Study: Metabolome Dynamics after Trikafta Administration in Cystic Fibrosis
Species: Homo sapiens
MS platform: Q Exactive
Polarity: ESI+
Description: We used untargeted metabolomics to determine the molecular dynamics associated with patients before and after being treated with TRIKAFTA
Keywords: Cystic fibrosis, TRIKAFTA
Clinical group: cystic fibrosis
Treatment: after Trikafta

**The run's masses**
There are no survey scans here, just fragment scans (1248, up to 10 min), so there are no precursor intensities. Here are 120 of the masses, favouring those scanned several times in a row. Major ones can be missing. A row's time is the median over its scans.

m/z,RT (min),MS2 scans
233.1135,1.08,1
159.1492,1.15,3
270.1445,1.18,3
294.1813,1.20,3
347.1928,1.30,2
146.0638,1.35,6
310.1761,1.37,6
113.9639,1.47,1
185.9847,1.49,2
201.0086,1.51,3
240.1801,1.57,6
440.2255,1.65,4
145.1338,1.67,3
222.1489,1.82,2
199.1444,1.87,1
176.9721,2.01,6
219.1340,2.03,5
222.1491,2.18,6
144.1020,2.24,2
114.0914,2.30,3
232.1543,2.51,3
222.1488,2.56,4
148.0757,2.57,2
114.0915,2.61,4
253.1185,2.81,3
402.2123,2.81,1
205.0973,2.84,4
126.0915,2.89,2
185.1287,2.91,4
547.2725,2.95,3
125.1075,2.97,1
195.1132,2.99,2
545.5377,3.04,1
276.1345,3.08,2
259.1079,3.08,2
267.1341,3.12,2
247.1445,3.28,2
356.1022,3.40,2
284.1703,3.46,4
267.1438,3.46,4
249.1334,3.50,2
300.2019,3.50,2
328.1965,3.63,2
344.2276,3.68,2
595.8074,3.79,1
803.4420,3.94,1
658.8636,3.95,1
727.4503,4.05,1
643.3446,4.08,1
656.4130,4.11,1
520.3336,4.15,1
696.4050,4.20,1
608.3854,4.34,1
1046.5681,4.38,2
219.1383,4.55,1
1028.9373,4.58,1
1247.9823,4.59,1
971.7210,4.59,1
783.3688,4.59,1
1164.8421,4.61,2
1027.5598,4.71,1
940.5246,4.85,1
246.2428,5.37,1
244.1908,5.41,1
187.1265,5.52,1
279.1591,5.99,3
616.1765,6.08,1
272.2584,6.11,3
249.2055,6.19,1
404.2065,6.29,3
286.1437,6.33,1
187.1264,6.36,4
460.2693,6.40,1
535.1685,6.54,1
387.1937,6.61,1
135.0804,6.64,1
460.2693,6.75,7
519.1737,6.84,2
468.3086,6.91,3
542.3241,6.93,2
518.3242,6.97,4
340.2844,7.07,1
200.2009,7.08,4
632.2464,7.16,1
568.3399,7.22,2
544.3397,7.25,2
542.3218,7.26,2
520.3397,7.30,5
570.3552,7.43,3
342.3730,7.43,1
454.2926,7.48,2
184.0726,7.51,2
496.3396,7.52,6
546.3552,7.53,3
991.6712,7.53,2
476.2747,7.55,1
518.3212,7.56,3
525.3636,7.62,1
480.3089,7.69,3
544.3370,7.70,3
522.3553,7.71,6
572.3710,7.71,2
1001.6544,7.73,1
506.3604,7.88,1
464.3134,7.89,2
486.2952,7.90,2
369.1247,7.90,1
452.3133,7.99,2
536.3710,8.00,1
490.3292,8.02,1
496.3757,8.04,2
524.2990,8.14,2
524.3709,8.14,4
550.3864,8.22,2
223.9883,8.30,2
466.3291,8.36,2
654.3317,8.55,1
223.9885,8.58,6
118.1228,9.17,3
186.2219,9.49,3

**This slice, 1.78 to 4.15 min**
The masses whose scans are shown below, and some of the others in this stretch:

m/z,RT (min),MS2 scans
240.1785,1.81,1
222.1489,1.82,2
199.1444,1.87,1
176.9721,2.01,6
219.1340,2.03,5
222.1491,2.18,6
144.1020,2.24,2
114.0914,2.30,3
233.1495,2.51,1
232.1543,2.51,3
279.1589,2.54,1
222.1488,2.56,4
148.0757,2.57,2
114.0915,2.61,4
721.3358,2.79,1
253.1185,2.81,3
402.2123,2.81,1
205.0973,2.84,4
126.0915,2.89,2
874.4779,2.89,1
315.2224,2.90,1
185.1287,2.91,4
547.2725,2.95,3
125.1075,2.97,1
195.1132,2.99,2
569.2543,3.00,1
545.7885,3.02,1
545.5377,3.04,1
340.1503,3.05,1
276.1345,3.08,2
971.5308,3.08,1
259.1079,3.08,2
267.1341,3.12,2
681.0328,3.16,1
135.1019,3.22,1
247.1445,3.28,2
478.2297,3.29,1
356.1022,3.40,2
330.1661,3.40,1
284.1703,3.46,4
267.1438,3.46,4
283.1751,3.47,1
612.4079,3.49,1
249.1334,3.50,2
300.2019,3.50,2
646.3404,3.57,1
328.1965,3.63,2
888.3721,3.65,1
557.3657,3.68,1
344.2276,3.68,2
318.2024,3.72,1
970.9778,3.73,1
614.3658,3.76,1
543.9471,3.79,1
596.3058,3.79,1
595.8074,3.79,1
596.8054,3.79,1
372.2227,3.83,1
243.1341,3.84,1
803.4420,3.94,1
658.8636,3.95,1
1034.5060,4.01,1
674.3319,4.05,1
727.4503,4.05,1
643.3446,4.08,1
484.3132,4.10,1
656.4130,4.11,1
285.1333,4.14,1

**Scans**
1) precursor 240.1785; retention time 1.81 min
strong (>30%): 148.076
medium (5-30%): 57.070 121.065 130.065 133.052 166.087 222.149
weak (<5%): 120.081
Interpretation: Fragments with one fitting formula: 57.070 C4H9+.

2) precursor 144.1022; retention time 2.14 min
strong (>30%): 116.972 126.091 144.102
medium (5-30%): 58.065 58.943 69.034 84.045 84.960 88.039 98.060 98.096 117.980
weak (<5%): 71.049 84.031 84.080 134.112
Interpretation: Composition C7H14NO2+; not identified further.
Fragment ions:
58.065 = C3H8N+ (C4H6O2 lost)
69.034 = C4H5O+ (C3H9NO lost)
84.045 = C4H6NO+ (C3H8O lost)
84.080 = C5H10N+ (C2H4O2 lost)
88.039 = C3H6NO2+ (C4H8 lost)
98.060 = C5H8NO+ (C2H6O lost)
98.096 = C6H12N+ (CH2O2 lost)
126.091 = C7H12NO+ (H2O lost)
144.102 = C7H14NO2+ precursor

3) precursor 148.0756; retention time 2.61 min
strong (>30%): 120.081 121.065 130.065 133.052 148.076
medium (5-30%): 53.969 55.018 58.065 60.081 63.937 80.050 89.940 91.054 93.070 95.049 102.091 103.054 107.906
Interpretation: Composition C9H10NO+; not identified further. Possibly formed in the source.
Fragment ions:
55.018 = C3H3O+ (C6H7N lost)
80.050 = C5H6N+ (C4H4O lost)
91.054 = C7H7+ (C2H3NO lost)
93.070 = C7H9+ (C2HNO lost)
95.049 = C6H7O+ (C3H3N lost)
103.054 = C8H7+ (CH3NO lost)
120.081 = C8H10N+ (CO lost)
121.065 = C8H9O+ (HCN lost)
130.065 = C9H8N+ (H2O lost)
133.052 = C8H7NO+•
148.076 = C9H10NO+ precursor

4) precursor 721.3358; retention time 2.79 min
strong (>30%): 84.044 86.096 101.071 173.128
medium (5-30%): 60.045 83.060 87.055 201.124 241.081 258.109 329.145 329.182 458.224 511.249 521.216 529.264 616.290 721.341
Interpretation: Fragments with one fitting formula: 173.128 C8H17N2O2+, 101.071 C4H9N2O+, 87.055 C3H7N2O+, 86.096 C5H12N+, 84.044 C4H6NO+, 83.060 C4H7N2+, 60.045 C2H6NO+. Commonly read as 86.096 (leucine or isoleucine immonium), 84.044 (glutamate or glutamine fragment), though other structures fit.

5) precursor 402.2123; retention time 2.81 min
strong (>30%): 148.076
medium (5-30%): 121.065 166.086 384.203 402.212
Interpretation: Ion C19H32NO8+, likely [M+H]+ of C19H31NO8; structure open. Class: Organooxygen compounds.
Fragment ions:
121.065 = C8H9O+
148.076 = C9H10NO+
166.086 = C9H12NO2+
402.212 = C19H32NO8+ precursor
Ranked candidates for C19H31NO8 [M+H]+:
CC(C)(C)NCC(O)c1ccc(O)c(COC2OC(CO)C(O)C(O)C2O)c1 (in silico) (7%)
CC(C)(C)NCC(O)c1ccc(OC2OC(CO)C(O)C(O)C2O)c(CO)c1 (in silico) (6%)
not listed (87%)

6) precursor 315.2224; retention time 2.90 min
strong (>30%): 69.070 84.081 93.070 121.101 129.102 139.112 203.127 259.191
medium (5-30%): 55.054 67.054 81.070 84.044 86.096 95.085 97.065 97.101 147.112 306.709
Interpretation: Fragments with one fitting formula: 129.102 C6H13N2O+, 97.101 C7H13+, 97.065 C6H9O+, 95.085 C7H11+, 93.070 C7H9+, 86.096 C5H12N+, 84.081 C5H10N+, 84.044 C4H6NO+, 81.070 C6H9+, 69.070 C5H9+, 67.054 C5H7+, 55.054 C4H7+. Commonly read as 86.096 (leucine or isoleucine immonium), 84.081 (lysine or pipecolate immonium), though other structures fit.

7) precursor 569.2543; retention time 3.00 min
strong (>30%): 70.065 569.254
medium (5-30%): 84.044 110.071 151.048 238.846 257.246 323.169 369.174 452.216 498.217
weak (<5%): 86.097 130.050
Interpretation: Ion C22H38N6NaO10+, likely [M+Na]+ of C22H38N6O10; structure open. Class: Carboxylic acids and derivatives. Another ion of the same compound would help confirm this.
Fragment ions:
70.065 = C4H8N+
84.044 = C4H6NO+
86.097 = C5H12N+
110.071 = C5H8N3+
130.050 = C5H8NO3+
151.048 = C5H8N2NaO2+
498.217 = C19H33N5NaO9+ (C3H5NO lost)
569.254 = C22H38N6NaO10+ precursor

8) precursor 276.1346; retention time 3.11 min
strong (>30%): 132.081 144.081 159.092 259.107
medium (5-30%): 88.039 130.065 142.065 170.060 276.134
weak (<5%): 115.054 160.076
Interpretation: Likely tryptophylalanine, CC(NC(=O)C(N)Cc1c[nH]c2ccccc12)C(=O)O or a close isomer (C14H17N3O3, [M+H]+). Class: Carboxylic acids and derivatives.
Fragment ions:
88.039 = C3H6NO2+
130.065 = C9H8N+
132.081 = C9H10N+
142.065 = C10H8N+
144.081 = C10H10N+
159.092 = C10H11N2+
160.076 = C10H10NO+
170.060 = C11H8NO+
259.107 = C14H15N2O3+ (NH3 lost)
276.134 = C14H18N3O3+ precursor

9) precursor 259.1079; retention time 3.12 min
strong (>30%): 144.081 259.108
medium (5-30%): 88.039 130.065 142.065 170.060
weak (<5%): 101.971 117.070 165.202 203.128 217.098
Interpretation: Appears at about the same time as scan 8, and together they fit one molecule, C14H17N3O3, as [M+H]+ there and [M+H-NH3]+ here. The ion is then C14H15N2O3+.
Fragment ions:
88.039 = C3H6NO2+
117.070 = C9H9+
130.065 = C9H8N+
142.065 = C10H8N+
144.081 = C10H10N+
170.060 = C11H8NO+ (C3H7NO2 lost)
259.108 = C14H15N2O3+ precursor

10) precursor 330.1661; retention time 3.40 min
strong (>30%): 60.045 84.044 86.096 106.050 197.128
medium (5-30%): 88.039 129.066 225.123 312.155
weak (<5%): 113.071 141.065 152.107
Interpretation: Composition C14H24N3O6+; not identified further. Class: Carboxylic acids and derivatives.
Fragment ions:
60.045 = C2H6NO+
84.044 = C4H6NO+
86.096 = C5H12N+
88.039 = C3H6NO2+
106.050 = C3H8NO3+
129.066 = C5H9N2O2+
141.065 = C6H9N2O2+
197.128 = C10H17N2O2+
225.123 = C11H17N2O3+
312.155 = C14H22N3O5+ (H2O lost)
Ranked candidates:
Glu-Leu-Ser, CC(C)CC(NC(=O)C(N)CCC(=O)O)C(=O)NC(CO)C(=O)O as [M+H-H2O]+ (12%)
CC(C)CC(NC(=O)C1CCC(=O)N1)C(=O)NC(CO)C(=O)O as [M+H]+ (in silico) (7%)
Glu-Ile-Ser, CCC(C)C(NC(=O)C(N)CCC(=O)O)C(=O)NC(CO)C(=O)O as [M+H-H2O]+ (4%)
not listed (77%)

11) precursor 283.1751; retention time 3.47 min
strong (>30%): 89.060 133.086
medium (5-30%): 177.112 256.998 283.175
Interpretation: Hexaethylene glycol, OCCOCCOCCOCCOCCOCCO; C12H26O7, [M+H]+. No standard was run. Class: Organooxygen compounds.
Fragment ions:
89.060 = C4H9O2+
133.086 = C6H13O3+
177.112 = C8H17O4+
283.175 = C12H27O7+ precursor
Ranked candidates for C12H26O7 [M+H]+:
Hexaethylene glycol, OCCOCCOCCOCCOCCOCCO (94%)
not listed (6%)

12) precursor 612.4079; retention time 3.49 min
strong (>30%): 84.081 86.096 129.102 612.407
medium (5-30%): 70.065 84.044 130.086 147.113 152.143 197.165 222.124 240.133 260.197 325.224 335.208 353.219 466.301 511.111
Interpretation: Ion C29H54N7O7+, likely [M+H]+ of C29H53N7O7; structure open. Class: Polypeptides.
Fragment ions:
70.065 = C4H8N+
84.044 = C4H6NO+
84.081 = C5H10N+
86.096 = C5H12N+
129.102 = C6H13N2O+
130.086 = C6H12NO2+
147.113 = C6H15N2O2+
152.143 = C10H18N+
197.165 = C11H21N2O+
222.124 = C11H16N3O2+
240.133 = C9H16N6O2+•
260.197 = C12H26N3O3+
325.224 = C16H29N4O3+
335.208 = C17H27N4O3+
353.219 = C17H29N4O4+
466.301 = C23H40N5O5+
612.407 = C29H54N7O7+ precursor

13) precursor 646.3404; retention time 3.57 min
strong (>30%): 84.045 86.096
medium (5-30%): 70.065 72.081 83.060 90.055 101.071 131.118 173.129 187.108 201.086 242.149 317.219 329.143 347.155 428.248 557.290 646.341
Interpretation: Ion C27H48N7O11+, likely [M+H]+ of C27H47N7O11; structure open. A better scan would help confirm this.
Fragment ions:
70.065 = C4H8N+
72.081 = C4H10N+
83.060 = C4H7N2+
84.045 = C4H6NO+
86.096 = C5H12N+
90.055 = C3H8NO2+
101.071 = C4H9N2O+
131.118 = C6H15N2O+
173.129 = C8H17N2O2+
187.108 = C8H15N2O3+
242.149 = C11H20N3O3+
317.219 = C14H29N4O4+
428.248 = C18H38NO10+
646.341 = C27H48N7O11+ precursor

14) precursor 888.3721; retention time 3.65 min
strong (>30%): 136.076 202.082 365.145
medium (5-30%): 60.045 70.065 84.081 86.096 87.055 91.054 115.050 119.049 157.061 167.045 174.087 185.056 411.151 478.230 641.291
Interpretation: Ion C39H54N9O15+, likely [M+H]+ of C39H53N9O15; structure open. Class: Peptidomimetics.
Fragment ions:
60.045 = C2H6NO+
70.065 = C4H8N+
84.081 = C5H10N+
86.096 = C5H12N+
87.055 = C3H7N2O+
91.054 = C7H7+
115.050 = C4H7N2O2+
119.049 = C8H7O+
136.076 = C8H10NO+
157.061 = C6H9N2O3+
167.045 = C7H7N2O3+
174.087 = C6H12N3O3+
185.056 = C7H9N2O4+
202.082 = C7H12N3O4+

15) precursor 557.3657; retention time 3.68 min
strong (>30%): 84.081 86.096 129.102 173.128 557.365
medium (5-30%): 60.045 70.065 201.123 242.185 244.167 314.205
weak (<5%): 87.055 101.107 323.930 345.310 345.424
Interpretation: Ion C26H49N6O7+, likely [M+H]+ of C26H48N6O7; structure open.
Fragment ions:
60.045 = C2H6NO+
70.065 = C4H8N+
84.081 = C5H10N+
86.096 = C5H12N+
87.055 = C3H7N2O+
101.107 = C5H13N2+
129.102 = C6H13N2O+
173.128 = C8H17N2O2+
201.123 = C9H17N2O3+
242.185 = C12H24N3O2+
345.310 = C19H41N2O3+
557.365 = C26H49N6O7+ precursor

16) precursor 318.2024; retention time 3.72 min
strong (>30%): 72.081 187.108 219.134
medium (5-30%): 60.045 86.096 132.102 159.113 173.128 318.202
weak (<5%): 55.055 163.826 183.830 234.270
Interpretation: Ion C14H28N3O5+, likely [M+H]+ of C14H27N3O5; structure open. Class: Polypeptides.
Fragment ions:
55.055 = C4H7+
60.045 = C2H6NO+
72.081 = C4H10N+
86.096 = C5H12N+
132.102 = C6H14NO2+
159.113 = C7H15N2O2+
173.128 = C8H17N2O2+
187.108 = C8H15N2O3+
219.134 = C9H19N2O4+ (C5H9NO lost)
318.202 = C14H28N3O5+ precursor

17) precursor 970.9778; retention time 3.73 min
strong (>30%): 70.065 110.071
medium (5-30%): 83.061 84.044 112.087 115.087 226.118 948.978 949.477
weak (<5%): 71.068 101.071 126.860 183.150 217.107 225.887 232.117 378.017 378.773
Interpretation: Fragments with one fitting formula: 115.087 C5H11N2O+, 112.087 C5H10N3+, 110.071 C5H8N3+, 84.044 C4H6NO+, 83.061 C4H7N2+, 70.065 C4H8N+. Commonly read as 110.071 (histidine immonium), 84.044 (glutamate or glutamine fragment), 70.065 (proline immonium), though other structures fit.

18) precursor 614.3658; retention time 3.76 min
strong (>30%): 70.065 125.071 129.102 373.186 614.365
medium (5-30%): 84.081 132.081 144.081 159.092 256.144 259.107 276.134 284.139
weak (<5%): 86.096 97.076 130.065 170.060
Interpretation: Ion C31H48N7O6+, likely [M+H]+ of C31H47N7O6; structure open. Class: Polypeptides.
Fragment ions:
70.065 = C4H8N+
84.081 = C5H10N+
125.071 = C6H9N2O+
129.102 = C6H13N2O+
130.065 = C9H8N+
132.081 = C9H10N+
144.081 = C10H10N+
159.092 = C10H11N2+
256.144 = C15H18N3O+
259.107 = C14H15N2O3+
276.134 = C14H18N3O3+
284.139 = C16H18N3O2+
373.186 = C19H25N4O4+
614.365 = C31H48N7O6+ precursor

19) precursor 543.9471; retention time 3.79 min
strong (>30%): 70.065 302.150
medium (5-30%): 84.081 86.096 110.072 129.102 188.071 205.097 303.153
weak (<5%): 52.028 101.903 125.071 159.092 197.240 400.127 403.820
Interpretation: Fragments with one fitting formula: 129.102 C6H13N2O+, 110.072 C5H8N3+, 86.096 C5H12N+, 84.081 C5H10N+, 70.065 C4H8N+. Commonly read as 84.081 (lysine or pipecolate immonium), 70.065 (proline immonium), though other structures fit.

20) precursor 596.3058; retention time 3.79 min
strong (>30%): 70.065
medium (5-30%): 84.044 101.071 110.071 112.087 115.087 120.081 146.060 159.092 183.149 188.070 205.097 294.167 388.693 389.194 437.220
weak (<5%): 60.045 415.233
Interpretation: Fragments with one fitting formula: 159.092 C10H11N2+, 120.081 C8H10N+, 115.087 C5H11N2O+, 112.087 C5H10N3+, 110.071 C5H8N3+, 101.071 C4H9N2O+, 84.044 C4H6NO+, 70.065 C4H8N+. Commonly read as 120.081 (phenylalanine immonium), 110.071 (histidine immonium), 84.044 (glutamate or glutamine fragment), though other structures fit.

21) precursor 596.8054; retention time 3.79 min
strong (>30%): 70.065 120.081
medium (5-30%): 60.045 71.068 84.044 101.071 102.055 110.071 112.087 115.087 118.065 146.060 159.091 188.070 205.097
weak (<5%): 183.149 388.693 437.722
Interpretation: Fragments with one fitting formula: 159.091 C10H11N2+, 120.081 C8H10N+, 118.065 C8H8N+, 115.087 C5H11N2O+, 112.087 C5H10N3+, 110.071 C5H8N3+, 102.055 C4H8NO2+, 101.071 C4H9N2O+, 84.044 C4H6NO+, 70.065 C4H8N+, 60.045 C2H6NO+. Commonly read as 120.081 (phenylalanine immonium), 110.071 (histidine immonium), 84.044 (glutamate or glutamine fragment), though other structures fit.

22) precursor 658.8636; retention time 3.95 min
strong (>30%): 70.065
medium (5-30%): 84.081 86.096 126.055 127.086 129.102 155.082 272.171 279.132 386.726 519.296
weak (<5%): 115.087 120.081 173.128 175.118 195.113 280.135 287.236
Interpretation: Fragments with one fitting formula: 155.082 C7H11N2O2+, 129.102 C6H13N2O+, 127.086 C6H11N2O+, 126.055 C6H8NO2+, 86.096 C5H12N+, 84.081 C5H10N+, 70.065 C4H8N+. Commonly read as 84.081 (lysine or pipecolate immonium), 70.065 (proline immonium), though other structures fit.

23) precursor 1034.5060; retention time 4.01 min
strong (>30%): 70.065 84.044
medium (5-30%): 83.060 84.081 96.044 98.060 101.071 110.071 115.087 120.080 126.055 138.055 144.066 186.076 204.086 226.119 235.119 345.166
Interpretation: Tentative composition C48H68N13O13+.
Fragment ions:
70.065 = C4H8N+
83.060 = C4H7N2+
84.044 = C4H6NO+
84.081 = C5H10N+
96.044 = C5H6NO+
98.060 = C5H8NO+
101.071 = C4H9N2O+
110.071 = C5H8N3+
115.087 = C5H11N2O+
120.080 = C8H10N+
126.055 = C6H8NO2+
138.055 = C7H8NO2+
144.066 = C6H10NO3+
204.086 = C8H14NO5+
226.119 = C10H16N3O3+
235.119 = C11H15N4O2+

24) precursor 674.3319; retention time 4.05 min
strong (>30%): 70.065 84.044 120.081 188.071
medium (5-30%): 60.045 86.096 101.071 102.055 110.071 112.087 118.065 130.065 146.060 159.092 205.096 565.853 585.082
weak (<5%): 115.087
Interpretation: Fragments with one fitting formula: 159.092 C10H11N2+, 130.065 C9H8N+, 120.081 C8H10N+, 118.065 C8H8N+, 112.087 C5H10N3+, 110.071 C5H8N3+, 102.055 C4H8NO2+, 101.071 C4H9N2O+, 86.096 C5H12N+, 84.044 C4H6NO+, 70.065 C4H8N+, 60.045 C2H6NO+. Commonly read as 120.081 (phenylalanine immonium), 110.071 (histidine immonium), 84.044 (glutamate or glutamine fragment), though other structures fit.

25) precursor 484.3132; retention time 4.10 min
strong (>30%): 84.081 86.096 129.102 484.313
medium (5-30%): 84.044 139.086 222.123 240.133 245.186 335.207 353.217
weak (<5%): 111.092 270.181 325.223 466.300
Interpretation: Composition C23H42N5O6+; not identified further. Class: Polypeptides.
Fragment ions:
84.044 = C4H6NO+
84.081 = C5H10N+
86.096 = C5H12N+
111.092 = C6H11N2+
129.102 = C6H13N2O+
139.086 = C7H11N2O+
222.123 = C11H16N3O2+
240.133 = C11H18N3O3+
245.186 = C12H25N2O3+
270.181 = C13H24N3O3+
325.223 = C16H29N4O3+
335.207 = C17H27N4O3+
353.217 = C17H29N4O4+
484.313 = C23H42N5O6+ precursor

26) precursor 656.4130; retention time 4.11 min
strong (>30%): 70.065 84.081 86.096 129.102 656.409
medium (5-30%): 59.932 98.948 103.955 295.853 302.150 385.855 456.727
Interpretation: Ion C34H54N7O6+, likely [M+H]+ of C34H53N7O6; structure open. Class: Polypeptides.
Fragment ions:
70.065 = C4H8N+
84.081 = C5H10N+
86.096 = C5H12N+
129.102 = C6H13N2O+
302.150 = C16H20N3O3+
656.409 = C34H54N7O6+ precursor

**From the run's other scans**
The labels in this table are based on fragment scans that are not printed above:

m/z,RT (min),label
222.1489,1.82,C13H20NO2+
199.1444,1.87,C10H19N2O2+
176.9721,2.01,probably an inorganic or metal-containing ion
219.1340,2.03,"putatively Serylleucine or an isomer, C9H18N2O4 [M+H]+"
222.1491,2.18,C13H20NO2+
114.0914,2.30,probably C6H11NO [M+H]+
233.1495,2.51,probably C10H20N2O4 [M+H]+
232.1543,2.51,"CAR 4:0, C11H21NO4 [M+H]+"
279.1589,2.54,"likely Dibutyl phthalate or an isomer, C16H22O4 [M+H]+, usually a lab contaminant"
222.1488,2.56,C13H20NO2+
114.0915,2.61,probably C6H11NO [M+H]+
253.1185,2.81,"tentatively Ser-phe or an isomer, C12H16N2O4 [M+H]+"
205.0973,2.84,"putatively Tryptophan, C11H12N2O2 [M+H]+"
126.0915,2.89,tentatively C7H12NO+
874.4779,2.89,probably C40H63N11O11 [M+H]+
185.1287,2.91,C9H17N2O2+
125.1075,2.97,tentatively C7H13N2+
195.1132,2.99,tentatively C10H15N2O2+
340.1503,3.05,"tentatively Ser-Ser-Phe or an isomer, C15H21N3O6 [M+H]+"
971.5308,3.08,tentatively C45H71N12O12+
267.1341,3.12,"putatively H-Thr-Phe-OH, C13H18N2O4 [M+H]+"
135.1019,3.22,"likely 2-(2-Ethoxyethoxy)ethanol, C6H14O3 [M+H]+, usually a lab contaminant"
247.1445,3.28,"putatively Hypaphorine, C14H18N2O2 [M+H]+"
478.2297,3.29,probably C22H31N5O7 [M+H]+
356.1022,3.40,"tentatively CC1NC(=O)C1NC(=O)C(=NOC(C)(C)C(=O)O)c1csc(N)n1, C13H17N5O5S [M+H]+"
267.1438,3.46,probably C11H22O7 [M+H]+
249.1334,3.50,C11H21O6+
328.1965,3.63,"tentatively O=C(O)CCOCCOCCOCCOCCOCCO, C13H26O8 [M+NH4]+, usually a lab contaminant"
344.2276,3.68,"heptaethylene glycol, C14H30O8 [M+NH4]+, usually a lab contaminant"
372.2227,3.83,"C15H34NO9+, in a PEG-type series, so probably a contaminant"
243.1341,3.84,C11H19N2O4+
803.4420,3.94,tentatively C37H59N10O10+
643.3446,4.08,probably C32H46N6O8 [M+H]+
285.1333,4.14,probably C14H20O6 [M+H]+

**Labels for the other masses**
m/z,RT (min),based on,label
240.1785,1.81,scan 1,not assigned
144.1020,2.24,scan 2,C7H14NO2+
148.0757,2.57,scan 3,C9H10NO+
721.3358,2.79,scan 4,not assigned
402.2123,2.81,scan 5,probably C19H31NO8 [M+H]+
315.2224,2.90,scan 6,not assigned
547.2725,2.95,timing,probably [M+H]+ of the molecule that gives 569.2543 (C22H38N6O10)
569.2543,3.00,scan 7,probably C22H38N6O10 [M+Na]+
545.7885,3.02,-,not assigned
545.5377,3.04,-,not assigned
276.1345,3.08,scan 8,"likely tryptophylalanine or an isomer, C14H17N3O3 [M+H]+"
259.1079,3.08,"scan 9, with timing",probably [M+H-NH3]+ of the molecule that gives 276.1345 (likely tryptophylalanine or an isomer)
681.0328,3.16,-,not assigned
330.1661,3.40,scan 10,C14H24N3O6+
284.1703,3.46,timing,probably [M+NH4]+ of the molecule that gives 267.1438 (C11H22O7)
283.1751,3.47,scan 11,"Hexaethylene glycol, C12H26O7 [M+H]+, usually a lab contaminant"
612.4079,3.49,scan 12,probably C29H53N7O7 [M+H]+
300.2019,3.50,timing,"probably [M+NH4]+ of the molecule that gives 283.1751 (Hexaethylene glycol), usually a lab contaminant"
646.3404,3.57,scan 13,probably C27H47N7O11 [M+H]+
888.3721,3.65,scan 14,probably C39H53N9O15 [M+H]+
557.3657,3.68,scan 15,probably C26H48N6O7 [M+H]+
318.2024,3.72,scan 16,probably C14H27N3O5 [M+H]+
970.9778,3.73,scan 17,not assigned
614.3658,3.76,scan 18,probably C31H47N7O6 [M+H]+
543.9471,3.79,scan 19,not assigned
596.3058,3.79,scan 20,not assigned
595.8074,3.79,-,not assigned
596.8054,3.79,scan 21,not assigned
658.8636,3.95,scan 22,not assigned
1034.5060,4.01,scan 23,tentatively C48H68N13O13+
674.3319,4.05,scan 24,not assigned
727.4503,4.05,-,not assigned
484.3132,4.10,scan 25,C23H42N5O6+
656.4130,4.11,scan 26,probably C34H53N7O6 [M+H]+

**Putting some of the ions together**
- At 3.00 min, 2 masses probably come from one molecule, C22H38N6O10: 569.2543 [M+Na]+ and 547.2725 [M+H]+.
- At 3.08 min, 2 masses probably come from one molecule, likely tryptophylalanine or an isomer (C14H17N3O3): 276.1345 [M+H]+ and 259.1079 [M+H-NH3]+.
- At 3.46 min, 2 masses probably come from one molecule, C11H22O7: 267.1438 [M+H]+ and 284.1703 [M+NH4]+.
- At 3.47 min, 2 masses probably come from one molecule, Hexaethylene glycol (C12H26O7), usually a lab contaminant: 283.1751 [M+H]+ and 300.2019 [M+NH4]+.